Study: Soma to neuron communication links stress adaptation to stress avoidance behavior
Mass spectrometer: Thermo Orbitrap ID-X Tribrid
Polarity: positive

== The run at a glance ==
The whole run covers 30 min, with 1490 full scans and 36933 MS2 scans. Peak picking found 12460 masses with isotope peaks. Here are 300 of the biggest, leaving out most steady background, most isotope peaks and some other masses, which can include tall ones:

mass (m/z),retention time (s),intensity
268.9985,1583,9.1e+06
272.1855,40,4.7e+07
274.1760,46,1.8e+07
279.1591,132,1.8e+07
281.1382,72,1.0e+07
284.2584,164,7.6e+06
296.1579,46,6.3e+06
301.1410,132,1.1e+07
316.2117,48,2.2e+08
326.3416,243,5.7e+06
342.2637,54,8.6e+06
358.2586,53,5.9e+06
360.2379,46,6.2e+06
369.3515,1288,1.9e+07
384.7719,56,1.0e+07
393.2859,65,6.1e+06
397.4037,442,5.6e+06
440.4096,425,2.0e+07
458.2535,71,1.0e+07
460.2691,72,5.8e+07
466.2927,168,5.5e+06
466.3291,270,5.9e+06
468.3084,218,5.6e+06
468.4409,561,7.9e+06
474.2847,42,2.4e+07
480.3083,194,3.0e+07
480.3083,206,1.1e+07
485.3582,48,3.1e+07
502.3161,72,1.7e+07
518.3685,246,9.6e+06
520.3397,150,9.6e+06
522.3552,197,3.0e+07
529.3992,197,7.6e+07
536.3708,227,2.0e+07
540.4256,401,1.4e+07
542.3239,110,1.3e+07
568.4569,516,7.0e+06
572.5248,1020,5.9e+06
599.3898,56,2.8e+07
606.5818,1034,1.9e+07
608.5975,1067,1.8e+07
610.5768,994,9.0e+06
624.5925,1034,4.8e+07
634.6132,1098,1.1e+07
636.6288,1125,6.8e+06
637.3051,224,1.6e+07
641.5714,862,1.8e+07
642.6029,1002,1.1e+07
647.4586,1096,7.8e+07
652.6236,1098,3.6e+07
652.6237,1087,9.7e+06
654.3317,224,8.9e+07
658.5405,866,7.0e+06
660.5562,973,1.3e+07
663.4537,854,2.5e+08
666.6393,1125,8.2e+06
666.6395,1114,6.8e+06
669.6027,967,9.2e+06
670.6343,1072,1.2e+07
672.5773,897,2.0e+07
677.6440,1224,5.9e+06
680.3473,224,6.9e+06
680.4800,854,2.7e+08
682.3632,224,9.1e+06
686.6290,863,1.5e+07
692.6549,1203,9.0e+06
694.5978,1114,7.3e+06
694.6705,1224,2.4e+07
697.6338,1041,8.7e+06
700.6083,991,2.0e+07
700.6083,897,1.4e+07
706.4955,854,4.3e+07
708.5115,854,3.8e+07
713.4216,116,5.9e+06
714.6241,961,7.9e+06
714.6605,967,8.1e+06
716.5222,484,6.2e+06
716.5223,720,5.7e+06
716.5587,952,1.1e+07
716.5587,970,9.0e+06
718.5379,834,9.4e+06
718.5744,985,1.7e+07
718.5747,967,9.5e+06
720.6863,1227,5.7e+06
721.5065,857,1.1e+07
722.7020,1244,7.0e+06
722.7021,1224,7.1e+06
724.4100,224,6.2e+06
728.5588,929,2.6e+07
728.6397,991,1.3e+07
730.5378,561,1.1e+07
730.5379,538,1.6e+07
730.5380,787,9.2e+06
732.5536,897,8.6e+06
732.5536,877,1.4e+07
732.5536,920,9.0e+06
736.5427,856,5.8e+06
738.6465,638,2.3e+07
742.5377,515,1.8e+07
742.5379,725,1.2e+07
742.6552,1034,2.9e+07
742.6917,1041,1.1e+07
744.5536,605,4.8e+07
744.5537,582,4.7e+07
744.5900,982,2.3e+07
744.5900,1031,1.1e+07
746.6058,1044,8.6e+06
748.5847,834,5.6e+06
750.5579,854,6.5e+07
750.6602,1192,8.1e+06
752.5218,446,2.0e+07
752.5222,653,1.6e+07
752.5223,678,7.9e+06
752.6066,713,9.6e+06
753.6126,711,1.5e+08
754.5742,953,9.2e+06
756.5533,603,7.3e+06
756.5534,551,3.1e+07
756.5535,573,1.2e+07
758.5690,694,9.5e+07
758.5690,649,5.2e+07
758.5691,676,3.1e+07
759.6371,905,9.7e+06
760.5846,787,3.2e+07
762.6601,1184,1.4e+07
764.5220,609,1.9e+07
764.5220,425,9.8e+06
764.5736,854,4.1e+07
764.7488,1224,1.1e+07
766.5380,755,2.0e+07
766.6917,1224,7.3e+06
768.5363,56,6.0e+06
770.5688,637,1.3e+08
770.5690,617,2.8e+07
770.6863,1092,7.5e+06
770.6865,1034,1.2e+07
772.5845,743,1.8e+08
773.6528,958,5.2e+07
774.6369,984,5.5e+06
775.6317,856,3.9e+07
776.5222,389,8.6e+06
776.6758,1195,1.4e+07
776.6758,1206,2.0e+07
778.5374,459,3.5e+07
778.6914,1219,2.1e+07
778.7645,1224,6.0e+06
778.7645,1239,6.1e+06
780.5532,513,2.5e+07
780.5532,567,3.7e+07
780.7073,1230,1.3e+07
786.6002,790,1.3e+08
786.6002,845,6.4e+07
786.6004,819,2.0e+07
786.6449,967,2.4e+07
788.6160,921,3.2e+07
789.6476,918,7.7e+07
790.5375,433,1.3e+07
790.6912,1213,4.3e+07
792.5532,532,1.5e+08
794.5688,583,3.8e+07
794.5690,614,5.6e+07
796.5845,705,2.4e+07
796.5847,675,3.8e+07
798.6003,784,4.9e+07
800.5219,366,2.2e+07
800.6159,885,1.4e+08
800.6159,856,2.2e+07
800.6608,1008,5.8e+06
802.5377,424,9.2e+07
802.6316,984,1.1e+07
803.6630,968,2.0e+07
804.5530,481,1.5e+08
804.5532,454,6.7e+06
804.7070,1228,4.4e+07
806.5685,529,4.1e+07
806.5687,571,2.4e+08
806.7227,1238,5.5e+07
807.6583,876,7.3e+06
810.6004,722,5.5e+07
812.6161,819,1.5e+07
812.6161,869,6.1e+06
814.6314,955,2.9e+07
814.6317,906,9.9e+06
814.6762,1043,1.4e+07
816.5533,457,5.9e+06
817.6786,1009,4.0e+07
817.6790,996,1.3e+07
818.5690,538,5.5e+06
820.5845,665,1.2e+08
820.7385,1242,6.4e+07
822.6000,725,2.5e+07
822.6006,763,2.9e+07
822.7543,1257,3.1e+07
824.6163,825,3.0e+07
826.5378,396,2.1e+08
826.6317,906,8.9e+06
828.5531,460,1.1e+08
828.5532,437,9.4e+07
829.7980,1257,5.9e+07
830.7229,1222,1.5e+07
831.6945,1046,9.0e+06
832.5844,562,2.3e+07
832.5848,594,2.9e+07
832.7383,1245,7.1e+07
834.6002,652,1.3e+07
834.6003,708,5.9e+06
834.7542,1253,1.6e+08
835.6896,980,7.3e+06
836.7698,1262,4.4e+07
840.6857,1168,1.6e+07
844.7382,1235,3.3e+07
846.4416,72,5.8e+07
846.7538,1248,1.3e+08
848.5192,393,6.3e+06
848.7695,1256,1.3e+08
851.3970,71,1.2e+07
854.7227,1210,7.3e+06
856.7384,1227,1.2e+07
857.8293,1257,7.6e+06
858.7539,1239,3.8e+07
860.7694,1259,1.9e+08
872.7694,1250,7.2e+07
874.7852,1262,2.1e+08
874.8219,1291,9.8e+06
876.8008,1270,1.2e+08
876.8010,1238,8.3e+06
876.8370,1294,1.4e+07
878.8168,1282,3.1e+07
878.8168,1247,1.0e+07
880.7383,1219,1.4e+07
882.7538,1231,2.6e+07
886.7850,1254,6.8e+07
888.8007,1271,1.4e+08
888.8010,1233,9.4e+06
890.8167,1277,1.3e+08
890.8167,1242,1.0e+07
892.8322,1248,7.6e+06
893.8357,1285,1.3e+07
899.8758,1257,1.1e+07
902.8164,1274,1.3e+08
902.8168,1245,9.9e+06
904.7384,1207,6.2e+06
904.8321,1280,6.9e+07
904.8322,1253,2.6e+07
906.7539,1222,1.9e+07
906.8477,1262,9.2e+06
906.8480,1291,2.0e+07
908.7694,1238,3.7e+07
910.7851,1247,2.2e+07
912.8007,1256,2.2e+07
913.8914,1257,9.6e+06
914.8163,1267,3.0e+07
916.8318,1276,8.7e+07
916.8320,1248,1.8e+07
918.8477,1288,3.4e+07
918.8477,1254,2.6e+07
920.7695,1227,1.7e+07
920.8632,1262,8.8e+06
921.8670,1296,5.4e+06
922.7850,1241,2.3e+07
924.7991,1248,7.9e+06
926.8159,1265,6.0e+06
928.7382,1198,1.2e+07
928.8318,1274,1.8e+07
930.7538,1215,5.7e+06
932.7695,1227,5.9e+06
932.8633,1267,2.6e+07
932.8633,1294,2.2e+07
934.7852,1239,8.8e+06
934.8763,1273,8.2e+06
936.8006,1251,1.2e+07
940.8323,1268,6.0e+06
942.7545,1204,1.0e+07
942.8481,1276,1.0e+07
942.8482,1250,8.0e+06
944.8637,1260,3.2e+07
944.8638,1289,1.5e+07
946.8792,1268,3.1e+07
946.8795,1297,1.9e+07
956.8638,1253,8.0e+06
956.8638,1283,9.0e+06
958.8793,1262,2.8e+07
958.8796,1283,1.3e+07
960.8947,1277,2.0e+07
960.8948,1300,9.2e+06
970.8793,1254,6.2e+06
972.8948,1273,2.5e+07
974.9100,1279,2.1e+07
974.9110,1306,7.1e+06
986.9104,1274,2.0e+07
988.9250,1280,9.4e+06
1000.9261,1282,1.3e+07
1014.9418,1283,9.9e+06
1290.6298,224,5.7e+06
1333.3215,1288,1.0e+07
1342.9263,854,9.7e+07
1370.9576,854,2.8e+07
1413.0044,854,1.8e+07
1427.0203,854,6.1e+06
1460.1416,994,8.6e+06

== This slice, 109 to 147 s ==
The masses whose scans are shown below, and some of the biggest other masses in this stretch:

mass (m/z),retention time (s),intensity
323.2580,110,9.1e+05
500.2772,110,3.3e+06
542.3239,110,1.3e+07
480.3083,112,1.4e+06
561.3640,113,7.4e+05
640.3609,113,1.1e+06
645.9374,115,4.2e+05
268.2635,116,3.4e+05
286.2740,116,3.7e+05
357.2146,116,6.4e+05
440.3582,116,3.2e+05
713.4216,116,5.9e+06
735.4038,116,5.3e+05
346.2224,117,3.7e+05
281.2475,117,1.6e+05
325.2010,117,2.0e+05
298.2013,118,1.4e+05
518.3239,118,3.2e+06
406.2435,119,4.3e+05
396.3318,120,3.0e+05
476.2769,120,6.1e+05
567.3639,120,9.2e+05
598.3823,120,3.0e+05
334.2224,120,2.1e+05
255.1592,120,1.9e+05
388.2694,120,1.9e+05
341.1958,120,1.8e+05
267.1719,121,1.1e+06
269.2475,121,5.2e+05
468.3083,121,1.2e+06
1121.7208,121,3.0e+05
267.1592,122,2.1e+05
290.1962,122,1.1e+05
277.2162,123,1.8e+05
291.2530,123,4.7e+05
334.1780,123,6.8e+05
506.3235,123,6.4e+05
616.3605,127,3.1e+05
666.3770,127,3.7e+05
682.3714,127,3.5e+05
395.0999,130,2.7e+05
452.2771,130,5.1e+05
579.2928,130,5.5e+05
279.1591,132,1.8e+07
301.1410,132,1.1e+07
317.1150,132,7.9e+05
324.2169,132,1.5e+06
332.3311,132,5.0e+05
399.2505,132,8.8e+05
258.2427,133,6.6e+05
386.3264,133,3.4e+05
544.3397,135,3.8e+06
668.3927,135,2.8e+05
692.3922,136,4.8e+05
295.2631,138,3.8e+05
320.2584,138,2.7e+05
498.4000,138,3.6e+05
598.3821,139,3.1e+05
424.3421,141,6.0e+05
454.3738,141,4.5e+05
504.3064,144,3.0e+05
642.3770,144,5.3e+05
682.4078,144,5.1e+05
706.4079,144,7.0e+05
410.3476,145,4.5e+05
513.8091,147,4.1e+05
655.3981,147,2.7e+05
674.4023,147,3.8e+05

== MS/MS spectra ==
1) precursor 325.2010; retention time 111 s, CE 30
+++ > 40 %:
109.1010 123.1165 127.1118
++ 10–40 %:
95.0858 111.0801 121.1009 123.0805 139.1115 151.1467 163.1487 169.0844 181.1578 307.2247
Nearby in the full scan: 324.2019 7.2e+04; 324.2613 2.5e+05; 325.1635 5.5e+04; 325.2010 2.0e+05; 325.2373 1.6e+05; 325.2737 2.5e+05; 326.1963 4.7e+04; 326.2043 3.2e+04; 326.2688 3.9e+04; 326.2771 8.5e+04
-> Best ion formula, uncertain: C18H29O5+. (p = 0.82) The spectrum may be mixed.
Structure candidates for C18H28O5 [M+H]+, most likely first:
Hymeglusin, CC(=CC(=O)O)C=C(C)CC(C)CCCCC1OC(=O)C1CO: 18%
none of these: 82%
Peaks:
181.1578 C12H21O+
163.1487 C12H19+
139.1115 C9H15O+
127.1118 C8H15O+
123.1165 C9H15+
123.0805 C8H11O+
121.1009 C9H13+
111.0801 C7H11O+
109.1010 C8H13+
95.0858 C7H11+

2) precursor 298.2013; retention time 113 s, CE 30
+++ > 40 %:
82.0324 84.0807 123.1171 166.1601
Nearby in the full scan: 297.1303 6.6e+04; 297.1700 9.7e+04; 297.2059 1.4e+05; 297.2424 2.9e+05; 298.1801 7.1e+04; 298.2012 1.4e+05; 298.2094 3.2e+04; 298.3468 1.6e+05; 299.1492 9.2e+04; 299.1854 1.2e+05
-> Composition C16H28NO4+; not identified further. (p = 0.99).
Peaks:
123.1171 C9H15+
84.0807 C5H10N+

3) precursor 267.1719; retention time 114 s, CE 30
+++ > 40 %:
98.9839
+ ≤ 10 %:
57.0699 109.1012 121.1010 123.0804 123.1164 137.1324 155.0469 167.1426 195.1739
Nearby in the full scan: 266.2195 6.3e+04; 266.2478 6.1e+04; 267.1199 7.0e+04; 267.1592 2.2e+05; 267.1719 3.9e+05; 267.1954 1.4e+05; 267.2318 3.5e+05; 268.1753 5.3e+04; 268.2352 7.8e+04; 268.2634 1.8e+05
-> Likely Tributyl phosphate, CCCCOP(=O)(OCCCC)OCCCC (C12H27O4P, [M+H]+). (p = 0.88) Class: Organic phosphoric acids and derivatives. The spectrum may be mixed.
Structure candidates for C12H27O4P [M+H]+, most likely first:
Tributyl phosphate, CCCCOP(=O)(OCCCC)OCCCC: 88%
none of these: 12%
Peaks:
155.0469 C4H12O4P+
123.0804 C8H11O+
121.1010 C9H13+
109.1012 C8H13+
98.9839 H4O4P+

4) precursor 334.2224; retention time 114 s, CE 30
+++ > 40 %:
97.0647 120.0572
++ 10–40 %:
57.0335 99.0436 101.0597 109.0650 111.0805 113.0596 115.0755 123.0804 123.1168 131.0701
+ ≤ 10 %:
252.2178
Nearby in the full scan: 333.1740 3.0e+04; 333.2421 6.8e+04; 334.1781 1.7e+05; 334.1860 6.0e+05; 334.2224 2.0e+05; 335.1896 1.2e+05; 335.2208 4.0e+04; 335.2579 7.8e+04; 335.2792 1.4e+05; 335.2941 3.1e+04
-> Ion C16H32NO6+, likely [M+NH4]+ of C16H28O6; structure open. (p = 0.72) The spectrum may be mixed.
Peaks:
131.0701 C6H11O3+
123.1168 C9H15+
123.0804 C8H11O+
120.0572 C8H8O+•
115.0755 C6H11O2+
113.0596 C6H9O2+
111.0805 C7H11O+
109.0650 C7H9O+
101.0597 C5H9O2+
99.0436 C5H7O2+
97.0647 C6H9O+
57.0335 C3H5O+

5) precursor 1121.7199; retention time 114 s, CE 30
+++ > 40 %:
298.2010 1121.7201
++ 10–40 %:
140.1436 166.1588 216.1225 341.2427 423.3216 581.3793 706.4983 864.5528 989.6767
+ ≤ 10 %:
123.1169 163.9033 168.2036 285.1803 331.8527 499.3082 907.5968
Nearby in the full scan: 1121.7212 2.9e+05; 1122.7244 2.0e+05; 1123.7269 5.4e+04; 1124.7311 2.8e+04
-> Precursor loses C5H8O4 to 989.6767. Fragments with one fitting formula: 166.1588 C11H20N+, 140.1436 C9H18N+, 123.1169 C9H15+. No formula scored well. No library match.

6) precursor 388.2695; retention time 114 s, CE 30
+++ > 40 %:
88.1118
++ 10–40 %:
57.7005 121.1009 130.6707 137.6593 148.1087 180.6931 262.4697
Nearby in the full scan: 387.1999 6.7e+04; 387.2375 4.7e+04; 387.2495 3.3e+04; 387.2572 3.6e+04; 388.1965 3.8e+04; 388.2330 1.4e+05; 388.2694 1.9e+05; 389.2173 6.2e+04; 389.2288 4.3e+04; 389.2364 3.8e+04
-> Best ion formula, uncertain: C20H38NO6+. This scan alone may not settle the call. (p = 0.71) The spectrum may be mixed.
Peaks:
121.1009 C9H13+
88.1118 C5H14N+

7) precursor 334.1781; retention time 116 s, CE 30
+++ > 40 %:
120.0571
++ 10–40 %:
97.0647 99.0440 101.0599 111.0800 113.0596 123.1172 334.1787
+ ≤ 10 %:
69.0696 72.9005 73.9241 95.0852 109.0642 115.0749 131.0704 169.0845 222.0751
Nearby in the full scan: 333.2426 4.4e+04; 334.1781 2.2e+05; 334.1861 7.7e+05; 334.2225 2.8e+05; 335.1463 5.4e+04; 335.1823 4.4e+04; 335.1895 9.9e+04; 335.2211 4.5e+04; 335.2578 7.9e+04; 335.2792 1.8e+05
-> Fragments with one fitting formula: 131.0704 C6H11O3+, 115.0749 C6H11O2+, 113.0596 C6H9O2+, 111.0800 C7H11O+, 109.0642 C7H9O+, 101.0599 C5H9O2+, 99.0440 C5H7O2+, 97.0647 C6H9O+, 95.0852 C7H11+, 69.0696 C5H9+. Ranked ion formulas (unconfirmed): C15H29NO5P+, score 0.35; C16H29ClNO4+, score 0.24. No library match. The spectrum may be mixed.

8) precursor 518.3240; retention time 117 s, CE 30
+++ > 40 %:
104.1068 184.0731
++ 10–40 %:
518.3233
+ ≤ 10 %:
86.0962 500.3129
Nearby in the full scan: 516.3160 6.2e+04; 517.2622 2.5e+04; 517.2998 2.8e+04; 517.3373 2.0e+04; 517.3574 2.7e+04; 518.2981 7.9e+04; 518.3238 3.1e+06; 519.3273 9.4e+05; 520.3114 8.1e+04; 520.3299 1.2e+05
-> [M+H]+ of LPC 18:3, C26H48NO7P (rule-based lipid annotation).
Peaks:
518.3233 precursor
500.3129 C26H47NO6P+ loss of H2O
184.0731 C5H15NO4P+
104.1068 C5H14NO+
86.0962 C5H12N+

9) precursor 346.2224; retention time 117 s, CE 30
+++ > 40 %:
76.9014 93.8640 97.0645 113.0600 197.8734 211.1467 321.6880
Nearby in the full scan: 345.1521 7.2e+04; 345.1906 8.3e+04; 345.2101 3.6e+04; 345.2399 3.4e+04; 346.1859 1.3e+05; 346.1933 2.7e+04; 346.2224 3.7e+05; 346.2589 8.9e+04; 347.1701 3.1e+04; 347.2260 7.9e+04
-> Best ion formula, uncertain: C17H32NO6+. This scan alone may not settle the call. Some main peaks are unassigned, so the spectrum may be mixed.

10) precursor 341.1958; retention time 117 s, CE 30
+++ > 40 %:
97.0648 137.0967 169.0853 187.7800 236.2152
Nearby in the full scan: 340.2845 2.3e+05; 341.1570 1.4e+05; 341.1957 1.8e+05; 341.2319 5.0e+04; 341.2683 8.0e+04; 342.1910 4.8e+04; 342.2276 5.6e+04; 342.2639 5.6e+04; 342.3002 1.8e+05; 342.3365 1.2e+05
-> Best ion formula, uncertain: C18H29O6+. This scan alone may not settle the call. (p = 0.83) The spectrum may be mixed.
Peaks:
169.0853 C9H13O3+
137.0967 C9H13O+
97.0648 C6H9O+

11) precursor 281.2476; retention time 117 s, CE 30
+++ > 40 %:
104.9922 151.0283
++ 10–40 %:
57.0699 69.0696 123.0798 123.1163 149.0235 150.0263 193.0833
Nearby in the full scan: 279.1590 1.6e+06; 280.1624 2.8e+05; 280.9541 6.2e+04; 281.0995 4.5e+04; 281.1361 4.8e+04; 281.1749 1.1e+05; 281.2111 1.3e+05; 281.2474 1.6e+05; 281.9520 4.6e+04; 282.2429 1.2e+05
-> Best ion formula, uncertain: C18H33O2+. This scan alone may not settle the call. Some main peaks are unassigned, so the spectrum may be mixed. The spectrum may be mixed.

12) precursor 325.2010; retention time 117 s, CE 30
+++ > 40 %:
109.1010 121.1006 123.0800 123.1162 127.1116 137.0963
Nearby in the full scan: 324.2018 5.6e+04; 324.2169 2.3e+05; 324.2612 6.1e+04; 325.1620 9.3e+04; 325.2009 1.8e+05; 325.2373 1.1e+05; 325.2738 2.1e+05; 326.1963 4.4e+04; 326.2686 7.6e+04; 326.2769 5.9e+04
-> Best ion formula, uncertain: C18H29O5+. (p = 0.82) The spectrum may be mixed.
Structure candidates for C18H28O5 [M+H]+, most likely first:
Hymeglusin, CC(=CC(=O)O)C=C(C)CC(C)CCCCC1OC(=O)C1CO: 18%
none of these: 82%
Peaks:
137.0963 C9H13O+
127.1116 C8H15O+
123.1162 C9H15+
123.0800 C8H11O+
121.1006 C9H13+
109.1010 C8H13+

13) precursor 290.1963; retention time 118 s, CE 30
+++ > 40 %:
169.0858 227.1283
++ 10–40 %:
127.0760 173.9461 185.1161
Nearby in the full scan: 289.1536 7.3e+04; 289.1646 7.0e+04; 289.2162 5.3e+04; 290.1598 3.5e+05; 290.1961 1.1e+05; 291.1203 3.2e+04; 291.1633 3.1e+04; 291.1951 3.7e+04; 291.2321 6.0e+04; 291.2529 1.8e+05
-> Best ion formula, uncertain: C14H28NO5+. This scan alone may not settle the call. Some main peaks are unassigned, so the spectrum may be mixed. The spectrum may be mixed.

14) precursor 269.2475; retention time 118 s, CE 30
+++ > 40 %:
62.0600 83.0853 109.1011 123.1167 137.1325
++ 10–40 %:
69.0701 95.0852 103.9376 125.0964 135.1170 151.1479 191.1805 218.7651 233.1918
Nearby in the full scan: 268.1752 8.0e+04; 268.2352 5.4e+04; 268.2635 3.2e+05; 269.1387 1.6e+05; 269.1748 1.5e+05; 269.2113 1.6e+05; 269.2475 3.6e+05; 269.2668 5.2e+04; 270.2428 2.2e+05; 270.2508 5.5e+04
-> Ion C17H33O2+, likely [M+H]+ of C17H32O2; structure open. (p = 0.70) The spectrum may be mixed.
Peaks:
151.1479 C11H19+
137.1325 C10H17+
135.1170 C10H15+
125.0964 C8H13O+
123.1167 C9H15+
109.1011 C8H13+
95.0852 C7H11+
83.0853 C6H11+
69.0701 C5H9+

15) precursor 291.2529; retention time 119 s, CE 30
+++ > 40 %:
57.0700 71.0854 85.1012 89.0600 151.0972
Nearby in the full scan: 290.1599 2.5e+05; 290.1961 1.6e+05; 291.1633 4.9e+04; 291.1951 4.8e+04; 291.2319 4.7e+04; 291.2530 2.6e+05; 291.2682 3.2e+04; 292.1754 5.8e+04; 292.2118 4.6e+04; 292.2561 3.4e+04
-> [M+H]+ of C16H34O4; probably 2-[2-(2-decoxyethoxy)ethoxy]ethanol, CCCCCCCCCCOCCOCCOCCO or a near isomer. (p = 0.72). Class: Organooxygen compounds.
Peaks:
151.0972 C6H15O4+
85.1012 C6H13+
71.0854 C5H11+
57.0700 C4H9+

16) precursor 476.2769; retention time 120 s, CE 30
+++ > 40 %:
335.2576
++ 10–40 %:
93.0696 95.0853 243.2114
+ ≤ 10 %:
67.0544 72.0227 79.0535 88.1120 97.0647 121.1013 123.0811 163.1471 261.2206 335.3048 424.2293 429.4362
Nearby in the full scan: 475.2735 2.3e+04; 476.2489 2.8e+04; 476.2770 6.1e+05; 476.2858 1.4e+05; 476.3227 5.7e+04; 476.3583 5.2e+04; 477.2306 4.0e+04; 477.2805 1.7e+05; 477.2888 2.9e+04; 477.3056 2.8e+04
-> [M+H]+ of LPE 18:3, C23H42NO7P (rule-based lipid annotation). The chain is known only by its carbons and double bonds.
Peaks:
335.2576 C21H35O3+
261.2206 C18H29O+
163.1471 C12H19+
123.0811 C8H11O+
121.1013 C9H13+
97.0647 C6H9O+
95.0853 C7H11+
93.0696 C7H9+
88.1120 C5H14N+
79.0535 C6H7+
67.0544 C5H7+

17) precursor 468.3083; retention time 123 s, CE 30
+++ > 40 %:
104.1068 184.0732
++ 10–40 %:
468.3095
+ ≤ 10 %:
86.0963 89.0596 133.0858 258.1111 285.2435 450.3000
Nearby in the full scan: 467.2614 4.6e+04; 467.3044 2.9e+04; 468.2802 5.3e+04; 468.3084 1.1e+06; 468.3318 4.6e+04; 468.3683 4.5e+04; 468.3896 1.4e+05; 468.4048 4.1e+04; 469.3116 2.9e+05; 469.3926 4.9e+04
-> LPC 14:0, C22H46NO7P, [M+H]+; lysophosphatidylcholine by its class-specific fragments.
Peaks:
468.3095 precursor
184.0732 C5H15NO4P+
104.1068 C5H14NO+
89.0596 C4H9O2+
86.0963 C5H12N+

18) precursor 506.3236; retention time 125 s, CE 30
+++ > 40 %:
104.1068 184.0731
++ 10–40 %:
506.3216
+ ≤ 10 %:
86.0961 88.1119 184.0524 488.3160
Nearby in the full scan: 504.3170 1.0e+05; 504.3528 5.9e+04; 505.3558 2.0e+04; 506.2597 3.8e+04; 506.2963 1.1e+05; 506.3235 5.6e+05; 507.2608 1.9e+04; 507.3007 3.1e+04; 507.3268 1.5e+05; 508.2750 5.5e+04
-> LPC 17:2, C25H48NO7P, [M+H]+; lysophosphatidylcholine by its class-specific fragments.
Peaks:
506.3216 precursor
184.0731 C5H15NO4P+
104.1068 C5H14NO+
88.1119 C5H14N+
86.0961 C5H12N+

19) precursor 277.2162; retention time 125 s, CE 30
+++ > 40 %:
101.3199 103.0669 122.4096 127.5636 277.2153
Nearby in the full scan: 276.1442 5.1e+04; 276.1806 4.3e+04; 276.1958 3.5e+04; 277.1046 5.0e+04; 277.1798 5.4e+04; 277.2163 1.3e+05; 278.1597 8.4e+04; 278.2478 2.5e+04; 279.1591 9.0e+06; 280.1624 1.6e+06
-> Best ion formula, uncertain: C18H29O2+. This ion alone may not settle the call. Some main peaks are unassigned, so the spectrum may be mixed. The spectrum may be mixed.

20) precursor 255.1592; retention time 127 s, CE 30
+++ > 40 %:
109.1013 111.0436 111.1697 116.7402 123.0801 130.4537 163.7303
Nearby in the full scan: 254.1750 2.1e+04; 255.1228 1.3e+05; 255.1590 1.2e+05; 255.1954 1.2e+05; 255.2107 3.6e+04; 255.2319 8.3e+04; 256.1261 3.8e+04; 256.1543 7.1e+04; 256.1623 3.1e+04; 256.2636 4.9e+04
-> Best ion formula, uncertain: C14H23O4+. Some main peaks are unassigned, so the spectrum may be mixed. The spectrum may be mixed.

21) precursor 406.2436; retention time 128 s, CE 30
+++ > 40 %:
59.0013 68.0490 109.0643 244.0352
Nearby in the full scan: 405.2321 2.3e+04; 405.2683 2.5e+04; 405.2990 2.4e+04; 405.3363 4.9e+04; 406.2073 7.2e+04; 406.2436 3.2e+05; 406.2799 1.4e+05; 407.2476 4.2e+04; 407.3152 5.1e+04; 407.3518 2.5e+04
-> Best ion formula, uncertain: C19H36NO8+. This scan alone may not settle the call. (p = 0.87).
Peaks:
109.0643 C7H9O+

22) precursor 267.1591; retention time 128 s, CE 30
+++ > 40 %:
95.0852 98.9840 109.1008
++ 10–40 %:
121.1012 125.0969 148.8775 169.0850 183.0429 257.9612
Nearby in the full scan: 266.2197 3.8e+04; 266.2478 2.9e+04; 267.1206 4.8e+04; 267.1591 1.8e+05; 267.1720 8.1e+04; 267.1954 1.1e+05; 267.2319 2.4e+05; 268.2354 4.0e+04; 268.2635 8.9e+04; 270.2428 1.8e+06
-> Composition C15H23O4+; not identified further. This scan alone may not settle the call. (p = 0.94) The spectrum may be mixed.
Peaks:
169.0850 C9H13O3+ loss of C6H10O
125.0969 C8H13O+
121.1012 C9H13+
109.1008 C8H13+
95.0852 C7H11+

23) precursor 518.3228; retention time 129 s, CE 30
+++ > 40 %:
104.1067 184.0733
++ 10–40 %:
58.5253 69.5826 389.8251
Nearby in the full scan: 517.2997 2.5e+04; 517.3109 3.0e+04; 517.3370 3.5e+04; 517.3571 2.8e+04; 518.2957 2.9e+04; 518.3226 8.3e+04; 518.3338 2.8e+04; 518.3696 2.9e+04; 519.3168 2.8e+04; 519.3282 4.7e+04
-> Tentatively the lipid LPC 18:3 (C26H48NO7P, [M+H]+). This scan alone may not settle the call. (p = 0.67) The spectrum may be mixed.
Peaks:
184.0733 C5H15NO4P+
104.1067 C5H14NO+

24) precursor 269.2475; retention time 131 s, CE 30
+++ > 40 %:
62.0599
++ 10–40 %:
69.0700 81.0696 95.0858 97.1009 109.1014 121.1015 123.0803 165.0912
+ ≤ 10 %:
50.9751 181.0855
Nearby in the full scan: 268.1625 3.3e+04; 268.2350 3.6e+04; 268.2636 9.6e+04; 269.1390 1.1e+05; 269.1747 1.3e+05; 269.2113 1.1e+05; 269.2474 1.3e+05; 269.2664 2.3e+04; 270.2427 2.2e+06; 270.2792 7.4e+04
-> Best ion formula, uncertain: C17H33O2+. Some main peaks are unassigned, so the spectrum may be mixed. The spectrum may be mixed.

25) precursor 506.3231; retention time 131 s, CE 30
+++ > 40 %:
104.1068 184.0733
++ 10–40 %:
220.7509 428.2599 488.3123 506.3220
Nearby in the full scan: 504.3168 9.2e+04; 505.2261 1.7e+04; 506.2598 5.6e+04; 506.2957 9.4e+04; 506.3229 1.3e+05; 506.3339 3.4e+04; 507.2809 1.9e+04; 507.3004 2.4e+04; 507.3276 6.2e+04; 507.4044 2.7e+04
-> Ion C25H49NO7P+, likely [M+H]+ of C25H48NO7P; structure open. (p = 0.86) Class: Glycerophospholipids. This scan alone may not settle the call. The spectrum may be mixed.
Peaks:
506.3220 precursor
488.3123 C25H47NO6P+ loss of H2O
184.0733 C5H15NO4P+
104.1068 C5H14NO+

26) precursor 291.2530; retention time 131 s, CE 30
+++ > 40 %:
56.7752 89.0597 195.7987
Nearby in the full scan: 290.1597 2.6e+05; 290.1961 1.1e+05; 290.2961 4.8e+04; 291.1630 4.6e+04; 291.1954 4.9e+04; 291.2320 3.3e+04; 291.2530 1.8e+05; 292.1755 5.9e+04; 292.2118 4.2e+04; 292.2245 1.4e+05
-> Composition C16H35O4+; not identified further. This scan alone may not settle the call. Some main peaks are unassigned, so the spectrum may be mixed.

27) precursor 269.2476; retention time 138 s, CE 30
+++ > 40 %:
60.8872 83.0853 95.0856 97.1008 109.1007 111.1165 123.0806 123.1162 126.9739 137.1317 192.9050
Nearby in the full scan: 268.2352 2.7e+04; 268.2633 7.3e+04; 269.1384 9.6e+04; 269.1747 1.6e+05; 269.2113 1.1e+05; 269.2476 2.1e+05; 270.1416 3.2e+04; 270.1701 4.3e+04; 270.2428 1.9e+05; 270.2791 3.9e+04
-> Composition C17H33O2+; not identified further. (p = 0.94).
Structure candidates for C17H32O2 [M+H]+, most likely first:
pentadec-14-enyl acetate, C=CCCCCCCCCCCCCCOC(C)=O: 20%
none of these: 80%
Peaks:
137.1317 C10H17+
123.1162 C9H15+
123.0806 C8H11O+
111.1165 C8H15+
109.1007 C8H13+
97.1008 C7H13+
95.0856 C7H11+
83.0853 C6H11+

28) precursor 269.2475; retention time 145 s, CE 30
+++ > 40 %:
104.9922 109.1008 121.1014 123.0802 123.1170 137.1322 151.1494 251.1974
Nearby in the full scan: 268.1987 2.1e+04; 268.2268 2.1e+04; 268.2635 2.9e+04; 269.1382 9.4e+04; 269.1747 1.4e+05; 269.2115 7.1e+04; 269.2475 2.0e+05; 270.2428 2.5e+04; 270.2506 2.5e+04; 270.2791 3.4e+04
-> Composition C17H33O2+; not identified further. (p = 0.92).
Peaks:
137.1322 C10H17+
123.1170 C9H15+
123.0802 C8H11O+
121.1014 C9H13+
109.1008 C8H13+

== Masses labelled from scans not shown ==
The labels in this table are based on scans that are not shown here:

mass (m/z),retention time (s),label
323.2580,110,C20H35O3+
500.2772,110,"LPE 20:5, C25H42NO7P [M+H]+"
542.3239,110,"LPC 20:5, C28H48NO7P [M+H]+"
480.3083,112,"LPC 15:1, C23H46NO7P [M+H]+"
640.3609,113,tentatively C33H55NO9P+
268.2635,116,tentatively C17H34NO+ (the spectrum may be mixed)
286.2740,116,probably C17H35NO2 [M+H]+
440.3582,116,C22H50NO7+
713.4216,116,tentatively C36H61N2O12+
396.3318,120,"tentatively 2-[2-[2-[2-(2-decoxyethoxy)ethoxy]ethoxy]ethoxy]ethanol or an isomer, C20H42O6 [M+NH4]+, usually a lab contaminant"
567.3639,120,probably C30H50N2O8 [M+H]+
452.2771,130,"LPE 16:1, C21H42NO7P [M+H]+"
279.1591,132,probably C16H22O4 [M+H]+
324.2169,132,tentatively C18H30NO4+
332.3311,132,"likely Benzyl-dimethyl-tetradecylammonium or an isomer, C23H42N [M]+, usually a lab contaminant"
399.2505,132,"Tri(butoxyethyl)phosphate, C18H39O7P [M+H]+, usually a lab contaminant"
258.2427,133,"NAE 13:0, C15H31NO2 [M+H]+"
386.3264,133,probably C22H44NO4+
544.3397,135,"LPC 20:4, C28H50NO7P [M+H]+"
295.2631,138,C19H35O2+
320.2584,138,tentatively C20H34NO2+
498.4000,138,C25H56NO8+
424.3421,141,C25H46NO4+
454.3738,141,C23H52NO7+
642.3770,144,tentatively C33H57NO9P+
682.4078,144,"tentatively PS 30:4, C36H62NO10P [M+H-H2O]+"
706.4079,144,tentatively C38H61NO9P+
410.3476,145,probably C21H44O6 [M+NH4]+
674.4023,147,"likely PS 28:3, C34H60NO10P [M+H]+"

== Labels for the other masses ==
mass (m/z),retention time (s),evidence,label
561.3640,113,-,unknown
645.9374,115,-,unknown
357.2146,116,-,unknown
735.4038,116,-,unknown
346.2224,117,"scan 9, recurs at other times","tentatively C17H32NO6+ (the spectrum may be mixed) (perhaps background, or a peak's tail)"
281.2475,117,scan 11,tentatively C18H33O2+ (the spectrum may be mixed)
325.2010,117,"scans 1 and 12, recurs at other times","tentatively C18H29O5+ (the spectrum may be mixed) (perhaps background, or a peak's tail)"
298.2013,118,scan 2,C16H28NO4+
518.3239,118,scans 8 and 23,"LPC 18:3, C26H48NO7P [M+H]+"
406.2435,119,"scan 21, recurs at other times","tentatively C19H36NO8+ (perhaps background, or a peak's tail)"
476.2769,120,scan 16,"LPE 18:3, C23H42NO7P [M+H]+"
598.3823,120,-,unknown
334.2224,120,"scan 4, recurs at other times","probably C16H28O6 [M+NH4]+ (the spectrum may be mixed) (perhaps background, or a peak's tail)"
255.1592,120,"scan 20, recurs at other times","tentatively C14H23O4+ (the spectrum may be mixed) (perhaps background, or a peak's tail)"
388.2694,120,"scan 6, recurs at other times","tentatively C20H38NO6+ (the spectrum may be mixed) (perhaps background, or a peak's tail)"
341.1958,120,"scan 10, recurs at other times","tentatively C18H29O6+ (the spectrum may be mixed) (perhaps background, or a peak's tail)"
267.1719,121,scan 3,"likely Tributyl phosphate, C12H27O4P [M+H]+ (the spectrum may be mixed), usually a lab contaminant"
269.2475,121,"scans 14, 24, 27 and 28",probably C17H32O2 [M+H]+ (the spectrum may be mixed)
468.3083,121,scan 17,"LPC 14:0, C22H46NO7P [M+H]+"
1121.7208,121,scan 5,unknown
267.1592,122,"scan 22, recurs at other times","probably C15H23O4+ (the spectrum may be mixed) (perhaps background, or a peak's tail)"
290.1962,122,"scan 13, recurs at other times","tentatively C14H28NO5+ (the spectrum may be mixed) (perhaps background, or a peak's tail)"
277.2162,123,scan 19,tentatively C18H29O2+ (the spectrum may be mixed)
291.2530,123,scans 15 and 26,"likely 2-[2-(2-decoxyethoxy)ethoxy]ethanol or an isomer, C16H34O4 [M+H]+, usually a lab contaminant"
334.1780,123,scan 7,unknown
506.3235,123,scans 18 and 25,"LPC 17:2, C25H48NO7P [M+H]+"
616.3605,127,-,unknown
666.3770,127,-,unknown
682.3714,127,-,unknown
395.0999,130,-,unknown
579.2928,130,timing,probably [2M+Na]+ of the molecule that gives 279.1591 (C16H22O4)
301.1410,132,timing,probably [M+Na]+ of the molecule that gives 279.1591 (C16H22O4)
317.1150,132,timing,probably [M+K]+ of the molecule that gives 279.1591 (C16H22O4)
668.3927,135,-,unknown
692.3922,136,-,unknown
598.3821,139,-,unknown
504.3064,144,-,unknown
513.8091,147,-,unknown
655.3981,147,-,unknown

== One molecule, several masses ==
- At 132 s, 4 masses probably come from one molecule, C16H22O4: 279.1591 [M+H]+, 301.1410 [M+Na]+, 317.1150 [M+K]+ and 579.2928 [2M+Na]+.